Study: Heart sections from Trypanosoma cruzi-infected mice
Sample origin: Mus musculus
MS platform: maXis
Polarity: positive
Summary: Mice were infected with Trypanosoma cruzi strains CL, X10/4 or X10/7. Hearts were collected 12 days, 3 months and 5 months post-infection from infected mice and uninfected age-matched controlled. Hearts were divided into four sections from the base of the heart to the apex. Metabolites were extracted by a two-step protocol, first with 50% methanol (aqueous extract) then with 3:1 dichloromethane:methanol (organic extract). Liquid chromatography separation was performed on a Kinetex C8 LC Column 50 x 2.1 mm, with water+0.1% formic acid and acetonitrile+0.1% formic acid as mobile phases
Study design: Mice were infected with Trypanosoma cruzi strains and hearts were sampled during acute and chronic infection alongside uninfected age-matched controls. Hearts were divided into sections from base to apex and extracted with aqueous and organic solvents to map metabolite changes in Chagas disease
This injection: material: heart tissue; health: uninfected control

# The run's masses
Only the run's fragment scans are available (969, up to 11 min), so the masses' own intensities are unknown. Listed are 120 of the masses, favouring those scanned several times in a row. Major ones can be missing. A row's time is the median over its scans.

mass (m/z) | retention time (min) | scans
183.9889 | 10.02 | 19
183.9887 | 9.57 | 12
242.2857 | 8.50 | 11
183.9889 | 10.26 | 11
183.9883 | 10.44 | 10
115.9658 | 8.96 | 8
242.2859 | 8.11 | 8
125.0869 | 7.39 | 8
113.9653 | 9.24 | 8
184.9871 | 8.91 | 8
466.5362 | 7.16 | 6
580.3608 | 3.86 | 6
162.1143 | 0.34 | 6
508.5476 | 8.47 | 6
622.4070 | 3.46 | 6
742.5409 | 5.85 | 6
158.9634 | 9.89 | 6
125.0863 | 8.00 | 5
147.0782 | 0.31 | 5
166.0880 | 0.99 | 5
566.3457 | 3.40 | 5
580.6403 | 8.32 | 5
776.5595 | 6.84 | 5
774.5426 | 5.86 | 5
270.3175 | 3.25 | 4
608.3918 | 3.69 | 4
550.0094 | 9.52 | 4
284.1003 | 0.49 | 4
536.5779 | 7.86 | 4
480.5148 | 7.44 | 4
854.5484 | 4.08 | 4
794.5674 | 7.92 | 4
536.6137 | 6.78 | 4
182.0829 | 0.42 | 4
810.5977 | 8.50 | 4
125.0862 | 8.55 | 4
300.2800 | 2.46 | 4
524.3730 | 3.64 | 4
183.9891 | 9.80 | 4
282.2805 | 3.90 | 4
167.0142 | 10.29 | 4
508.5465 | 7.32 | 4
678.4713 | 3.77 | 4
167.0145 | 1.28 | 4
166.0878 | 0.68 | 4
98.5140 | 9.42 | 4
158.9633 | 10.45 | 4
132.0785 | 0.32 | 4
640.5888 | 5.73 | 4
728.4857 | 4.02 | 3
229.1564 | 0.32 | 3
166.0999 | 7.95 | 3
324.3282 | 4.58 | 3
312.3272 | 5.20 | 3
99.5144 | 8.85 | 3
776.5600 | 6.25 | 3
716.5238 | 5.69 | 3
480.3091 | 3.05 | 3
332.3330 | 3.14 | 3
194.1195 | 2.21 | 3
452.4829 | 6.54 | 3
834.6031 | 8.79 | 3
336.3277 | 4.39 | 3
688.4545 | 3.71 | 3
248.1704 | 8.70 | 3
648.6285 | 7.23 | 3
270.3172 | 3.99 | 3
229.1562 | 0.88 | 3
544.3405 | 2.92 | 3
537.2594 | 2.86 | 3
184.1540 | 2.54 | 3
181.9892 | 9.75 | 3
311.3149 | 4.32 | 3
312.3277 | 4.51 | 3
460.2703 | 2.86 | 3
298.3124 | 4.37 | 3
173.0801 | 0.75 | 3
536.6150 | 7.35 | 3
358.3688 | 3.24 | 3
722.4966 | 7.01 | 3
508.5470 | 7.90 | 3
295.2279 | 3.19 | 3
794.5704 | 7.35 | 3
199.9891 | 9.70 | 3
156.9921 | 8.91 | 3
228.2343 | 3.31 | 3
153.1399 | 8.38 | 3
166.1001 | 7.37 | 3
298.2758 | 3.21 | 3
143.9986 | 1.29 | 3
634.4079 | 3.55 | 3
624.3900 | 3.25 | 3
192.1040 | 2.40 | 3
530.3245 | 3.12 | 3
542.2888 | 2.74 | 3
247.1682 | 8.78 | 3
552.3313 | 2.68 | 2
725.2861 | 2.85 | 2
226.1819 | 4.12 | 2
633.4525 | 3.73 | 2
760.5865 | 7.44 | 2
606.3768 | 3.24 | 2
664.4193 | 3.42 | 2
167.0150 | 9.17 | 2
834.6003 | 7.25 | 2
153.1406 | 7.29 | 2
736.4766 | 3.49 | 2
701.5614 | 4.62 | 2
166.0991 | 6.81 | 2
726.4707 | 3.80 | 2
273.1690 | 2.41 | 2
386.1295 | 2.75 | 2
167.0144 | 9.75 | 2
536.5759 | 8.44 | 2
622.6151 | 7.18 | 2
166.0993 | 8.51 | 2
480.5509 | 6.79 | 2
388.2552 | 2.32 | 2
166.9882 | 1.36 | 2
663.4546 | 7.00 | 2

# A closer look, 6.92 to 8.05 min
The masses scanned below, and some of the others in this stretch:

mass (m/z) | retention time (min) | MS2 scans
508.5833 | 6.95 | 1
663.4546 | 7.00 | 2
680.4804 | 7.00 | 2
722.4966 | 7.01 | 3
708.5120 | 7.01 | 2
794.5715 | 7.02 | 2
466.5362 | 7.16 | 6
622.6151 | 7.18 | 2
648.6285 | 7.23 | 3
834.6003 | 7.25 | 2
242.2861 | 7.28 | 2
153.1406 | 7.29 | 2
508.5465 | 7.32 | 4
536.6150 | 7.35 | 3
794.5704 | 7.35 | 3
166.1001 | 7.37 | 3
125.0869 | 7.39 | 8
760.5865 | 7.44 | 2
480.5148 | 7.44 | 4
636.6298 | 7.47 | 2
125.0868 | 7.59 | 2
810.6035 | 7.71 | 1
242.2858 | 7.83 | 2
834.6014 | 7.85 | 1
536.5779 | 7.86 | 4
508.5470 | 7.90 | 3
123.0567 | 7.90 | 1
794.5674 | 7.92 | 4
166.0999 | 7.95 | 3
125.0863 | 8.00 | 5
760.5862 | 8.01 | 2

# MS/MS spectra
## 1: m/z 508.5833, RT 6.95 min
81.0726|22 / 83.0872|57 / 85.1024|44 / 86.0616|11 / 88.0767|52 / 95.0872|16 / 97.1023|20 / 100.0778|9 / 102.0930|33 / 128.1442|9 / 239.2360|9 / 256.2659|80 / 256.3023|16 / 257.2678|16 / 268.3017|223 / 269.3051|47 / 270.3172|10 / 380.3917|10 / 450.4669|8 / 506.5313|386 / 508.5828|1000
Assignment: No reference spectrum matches. No confident formula. Fragments with one fitting formula: 97.1023 C7H13+, 88.0767 C4H10NO+, 85.1024 C6H13+, 83.0872 C6H11+.

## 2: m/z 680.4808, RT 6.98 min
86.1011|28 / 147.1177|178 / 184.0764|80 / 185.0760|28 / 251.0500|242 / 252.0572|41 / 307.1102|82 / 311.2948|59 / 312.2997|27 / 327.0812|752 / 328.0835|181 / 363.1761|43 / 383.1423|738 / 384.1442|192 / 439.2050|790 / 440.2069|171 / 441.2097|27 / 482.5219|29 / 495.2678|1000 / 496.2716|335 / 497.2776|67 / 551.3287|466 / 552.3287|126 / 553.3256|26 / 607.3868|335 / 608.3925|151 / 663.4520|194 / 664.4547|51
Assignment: [M+NH4]+ of C42H63O4P, probably Tris(2,4-di-tert-butylphenyl)phosphate, CC(C)(C)c1ccc(OP(=O)(Oc2ccc(C(C)(C)C)cc2C(C)(C)C)Oc2ccc(C(C)(C)C)cc2C(C)(C)C)c(C(C)(C)C)c1. Likely class: Organic phosphoric acids and derivatives.
Fragment ions: 147.1177 C11H15+; 307.1102 C16H20O4P+; 383.1423 C22H24O4P+; 439.2050 C26H32O4P+; 495.2678 C30H40O4P+ (loss of C12H27N); 551.3287 C34H48O4P+ (loss of C8H19N); 552.3287 C33H47NO4P+ (loss of C9H20)
Possible structures for C42H63O4P [M+NH4]+ (probability): Tris(2,4-di-tert-butylphenyl)phosphate, CC(C)(C)c1ccc(OP(=O)(Oc2ccc(C(C)(C)C)cc2C(C)(C)C)Oc2ccc(C(C)(C)C)cc2C(C)(C)C)c(C(C)(C)C)c1: 71%; other: 29%

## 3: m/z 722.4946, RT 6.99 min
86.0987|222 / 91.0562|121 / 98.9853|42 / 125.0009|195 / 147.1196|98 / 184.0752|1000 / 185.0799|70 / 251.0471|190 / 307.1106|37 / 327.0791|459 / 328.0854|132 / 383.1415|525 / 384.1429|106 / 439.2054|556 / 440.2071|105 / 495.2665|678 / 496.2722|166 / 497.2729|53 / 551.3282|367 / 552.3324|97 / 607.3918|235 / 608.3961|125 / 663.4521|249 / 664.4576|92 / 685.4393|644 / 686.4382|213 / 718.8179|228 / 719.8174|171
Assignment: Probably PC 29:1;O2, C37H72NO10P, as [M+H]+.
Fragment ions: 86.0987 C5H12N+; 91.0562 C7H7+; 98.9853 H4O4P+; 147.1196 C11H15+; 184.0752 C5H15NO4P+; 251.0471 C12H12O4P+; 608.3961 C30H59NO9P+ (loss of C7H14O)

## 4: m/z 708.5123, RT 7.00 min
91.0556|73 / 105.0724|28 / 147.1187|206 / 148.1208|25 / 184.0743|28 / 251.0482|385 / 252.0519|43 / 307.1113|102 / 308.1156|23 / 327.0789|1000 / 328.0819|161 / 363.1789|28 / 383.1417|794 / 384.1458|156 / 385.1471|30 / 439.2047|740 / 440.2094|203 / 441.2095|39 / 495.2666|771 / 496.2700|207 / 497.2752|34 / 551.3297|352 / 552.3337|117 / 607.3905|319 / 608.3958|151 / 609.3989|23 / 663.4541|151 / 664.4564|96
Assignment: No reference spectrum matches. Formula candidates: C37H75NO9P+ 0.09. Fragments with one fitting formula: 147.1187 C11H15+, 91.0556 C7H7+.

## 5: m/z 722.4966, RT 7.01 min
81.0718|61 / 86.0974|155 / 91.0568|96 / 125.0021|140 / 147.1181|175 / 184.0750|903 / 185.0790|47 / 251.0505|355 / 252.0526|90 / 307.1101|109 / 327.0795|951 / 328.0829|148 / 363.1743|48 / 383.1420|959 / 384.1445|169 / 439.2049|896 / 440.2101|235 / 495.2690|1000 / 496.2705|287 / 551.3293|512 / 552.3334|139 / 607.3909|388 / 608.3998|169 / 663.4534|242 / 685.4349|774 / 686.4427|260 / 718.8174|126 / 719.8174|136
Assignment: Tentative composition C37H73NO10P+. This scan alone may not settle the call.

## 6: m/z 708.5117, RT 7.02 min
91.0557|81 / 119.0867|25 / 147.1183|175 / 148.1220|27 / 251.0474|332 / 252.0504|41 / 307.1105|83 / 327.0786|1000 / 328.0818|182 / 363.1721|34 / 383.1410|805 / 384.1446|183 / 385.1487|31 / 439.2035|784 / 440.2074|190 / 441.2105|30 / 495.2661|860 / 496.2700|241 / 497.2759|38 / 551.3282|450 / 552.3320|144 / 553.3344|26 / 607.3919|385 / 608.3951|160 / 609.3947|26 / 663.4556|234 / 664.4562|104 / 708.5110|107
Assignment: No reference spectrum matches. No confident formula. Precursor loses C2H7N to 663.4556. Fragments with one fitting formula: 147.1183 C11H15+, 91.0557 C7H7+.

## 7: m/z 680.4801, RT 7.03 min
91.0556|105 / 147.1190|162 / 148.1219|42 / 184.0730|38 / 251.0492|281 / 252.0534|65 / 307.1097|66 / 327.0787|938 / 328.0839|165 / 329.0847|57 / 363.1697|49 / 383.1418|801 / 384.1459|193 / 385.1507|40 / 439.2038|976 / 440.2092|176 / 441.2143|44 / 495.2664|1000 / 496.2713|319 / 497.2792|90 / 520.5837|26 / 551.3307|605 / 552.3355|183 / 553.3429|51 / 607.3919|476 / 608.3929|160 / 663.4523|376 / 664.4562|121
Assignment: [M+NH4]+ of C42H63O4P, probably Tris(2,4-di-tert-butylphenyl)phosphate, CC(C)(C)c1ccc(OP(=O)(Oc2ccc(C(C)(C)C)cc2C(C)(C)C)Oc2ccc(C(C)(C)C)cc2C(C)(C)C)c(C(C)(C)C)c1. Likely class: Organic phosphoric acids and derivatives.
Fragment ions: 91.0556 C7H7+; 147.1190 C11H15+; 251.0492 C12H12O4P+; 307.1097 C16H20O4P+; 327.0787 C18H16O4P+; 383.1418 C22H24O4P+; 439.2038 C26H32O4P+; 495.2664 C30H40O4P+ (loss of C12H27N); 551.3307 C34H48O4P+ (loss of C8H19N); 607.3919 C38H56O4P+ (loss of C4H11N)
Possible structures for C42H63O4P [M+NH4]+ (probability): Tris(2,4-di-tert-butylphenyl)phosphate, CC(C)(C)c1ccc(OP(=O)(Oc2ccc(C(C)(C)C)cc2C(C)(C)C)Oc2ccc(C(C)(C)C)cc2C(C)(C)C)c(C(C)(C)C)c1: 71%; other: 29%

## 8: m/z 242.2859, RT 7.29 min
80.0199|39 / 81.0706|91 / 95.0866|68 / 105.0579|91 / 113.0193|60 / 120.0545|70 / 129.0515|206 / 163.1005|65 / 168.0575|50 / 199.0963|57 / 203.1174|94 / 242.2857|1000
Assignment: Composition C16H36N+; not identified further. This scan alone may not settle the call.

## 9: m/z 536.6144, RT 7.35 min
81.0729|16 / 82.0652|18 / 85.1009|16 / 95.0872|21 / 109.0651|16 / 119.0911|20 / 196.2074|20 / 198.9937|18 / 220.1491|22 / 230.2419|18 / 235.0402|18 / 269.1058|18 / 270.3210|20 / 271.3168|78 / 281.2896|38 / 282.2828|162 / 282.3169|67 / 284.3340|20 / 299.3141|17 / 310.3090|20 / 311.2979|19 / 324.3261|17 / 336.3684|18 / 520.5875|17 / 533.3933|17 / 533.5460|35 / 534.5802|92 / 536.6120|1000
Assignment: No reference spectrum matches. No confident formula. Fragments with one fitting formula: 95.0872 C7H11+, 85.1009 C6H13+.

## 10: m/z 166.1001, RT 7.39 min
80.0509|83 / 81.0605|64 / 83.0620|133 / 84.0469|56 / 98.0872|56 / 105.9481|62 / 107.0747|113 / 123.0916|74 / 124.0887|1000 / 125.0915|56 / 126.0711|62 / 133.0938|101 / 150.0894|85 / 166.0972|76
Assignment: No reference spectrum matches. No confident formula. Fragments with one fitting formula: 83.0620 C4H7N2+, 80.0509 C5H6N+.

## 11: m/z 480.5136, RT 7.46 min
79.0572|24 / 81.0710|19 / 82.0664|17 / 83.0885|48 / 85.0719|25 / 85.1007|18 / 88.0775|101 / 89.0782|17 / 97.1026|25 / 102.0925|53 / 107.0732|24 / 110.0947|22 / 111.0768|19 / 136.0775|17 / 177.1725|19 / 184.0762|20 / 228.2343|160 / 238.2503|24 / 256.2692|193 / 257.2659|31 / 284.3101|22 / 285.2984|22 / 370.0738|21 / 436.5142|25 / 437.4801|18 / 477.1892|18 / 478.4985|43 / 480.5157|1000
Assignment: Composition C32H66NO+; not identified further. This scan alone may not settle the call.

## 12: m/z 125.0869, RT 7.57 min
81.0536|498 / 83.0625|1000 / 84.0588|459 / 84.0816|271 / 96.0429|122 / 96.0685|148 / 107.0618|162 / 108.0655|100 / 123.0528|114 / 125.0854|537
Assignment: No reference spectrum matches. No confident formula.

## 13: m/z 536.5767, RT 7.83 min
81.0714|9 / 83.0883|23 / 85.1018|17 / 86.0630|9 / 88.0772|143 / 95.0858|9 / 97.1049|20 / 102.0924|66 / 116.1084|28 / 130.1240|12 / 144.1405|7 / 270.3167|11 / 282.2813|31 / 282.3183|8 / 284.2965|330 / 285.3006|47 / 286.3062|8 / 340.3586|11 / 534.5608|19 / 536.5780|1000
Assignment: Tentatively N-octadecyloctadecanamide, CCCCCCCCCCCCCCCCCCNC(=O)CCCCCCCCCCCCCCCCC or a related isomer (C36H73NO, [M+H]+). Likely class: Fatty Acyls.
Fragment ions: 85.1018 C6H13+; 88.0772 C4H10NO+; 102.0924 C5H12NO+; 116.1084 C6H14NO+; 282.2813 C18H36NO+; 284.2965 C18H38NO+; 536.5780 C36H74NO+ (precursor)

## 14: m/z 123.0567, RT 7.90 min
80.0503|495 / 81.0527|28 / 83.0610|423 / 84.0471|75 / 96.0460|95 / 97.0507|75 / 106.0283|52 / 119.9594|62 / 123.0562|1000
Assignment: [M+H]+ of C6H6N2O; best candidate, uncertain: Nicotinamide, NC(=O)c1cccnc1. This scan alone may not settle the call.
Fragment ions: 80.0503 C5H6N+ (loss of HNCO); 96.0460 C5H6NO+ (loss of HCN); 106.0283 C6H4NO+ (loss of NH3); 123.0562 C6H7N2O+ (precursor)
Possible structures for C6H6N2O [M+H]+ (probability): Nicotinamide, NC(=O)c1cccnc1: 56%; other: 44%

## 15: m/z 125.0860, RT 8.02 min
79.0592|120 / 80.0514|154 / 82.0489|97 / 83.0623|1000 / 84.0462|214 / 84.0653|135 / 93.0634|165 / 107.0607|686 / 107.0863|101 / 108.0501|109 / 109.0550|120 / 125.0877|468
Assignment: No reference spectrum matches. No confident formula. Fragments with one fitting formula: 84.0462 C4H6NO+, 83.0623 C4H7N2+, 80.0514 C5H6N+. Commonly read as 84.0462 (glutamate or glutamine fragment), though other structures fit.

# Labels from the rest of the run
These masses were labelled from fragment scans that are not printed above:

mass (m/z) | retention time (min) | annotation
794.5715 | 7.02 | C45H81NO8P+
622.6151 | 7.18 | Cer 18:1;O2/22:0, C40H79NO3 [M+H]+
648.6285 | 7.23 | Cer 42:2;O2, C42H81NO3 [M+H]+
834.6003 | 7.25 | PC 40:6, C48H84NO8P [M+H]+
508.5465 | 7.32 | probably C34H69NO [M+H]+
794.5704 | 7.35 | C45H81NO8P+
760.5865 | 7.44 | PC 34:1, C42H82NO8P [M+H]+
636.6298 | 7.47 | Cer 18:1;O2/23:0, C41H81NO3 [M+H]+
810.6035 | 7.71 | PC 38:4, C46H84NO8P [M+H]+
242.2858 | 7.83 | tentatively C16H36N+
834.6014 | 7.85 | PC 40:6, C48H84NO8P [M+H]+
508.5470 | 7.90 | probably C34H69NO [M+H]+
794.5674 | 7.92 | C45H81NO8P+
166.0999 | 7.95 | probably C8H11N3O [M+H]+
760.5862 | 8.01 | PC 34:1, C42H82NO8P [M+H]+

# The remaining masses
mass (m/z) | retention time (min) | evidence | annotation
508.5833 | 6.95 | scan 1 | not assigned
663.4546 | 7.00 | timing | probably [M+H]+ of the molecule that gives 680.4804 (likely Tris(2,4-di-tert-butylphenyl)phosphate), usually a lab contaminant
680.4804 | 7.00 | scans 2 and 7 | likely Tris(2,4-di-tert-butylphenyl)phosphate, C42H63O4P [M+NH4]+, usually a lab contaminant
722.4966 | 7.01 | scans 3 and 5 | likely PC 29:1;O2, C37H72NO10P [M+H]+
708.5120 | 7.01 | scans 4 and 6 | not assigned
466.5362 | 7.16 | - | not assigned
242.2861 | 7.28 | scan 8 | probably C16H36N+
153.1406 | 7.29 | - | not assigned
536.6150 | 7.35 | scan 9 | not assigned
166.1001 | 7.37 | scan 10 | not assigned
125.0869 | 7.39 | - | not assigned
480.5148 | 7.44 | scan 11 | probably C32H66NO+
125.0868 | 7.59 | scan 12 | not assigned
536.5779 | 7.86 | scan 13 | tentatively N-octadecyloctadecanamide or an isomer, C36H73NO [M+H]+, usually a lab contaminant
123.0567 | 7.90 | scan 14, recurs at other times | tentatively Nicotinamide, C6H6N2O [M+H]+ (perhaps background, or a peak's tail)
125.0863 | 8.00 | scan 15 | not assigned

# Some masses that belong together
- At 7.00 min, 2 masses probably come from one molecule, likely Tris(2,4-di-tert-butylphenyl)phosphate (C42H63O4P), usually a lab contaminant: 680.4804 [M+NH4]+ and 663.4546 [M+H]+.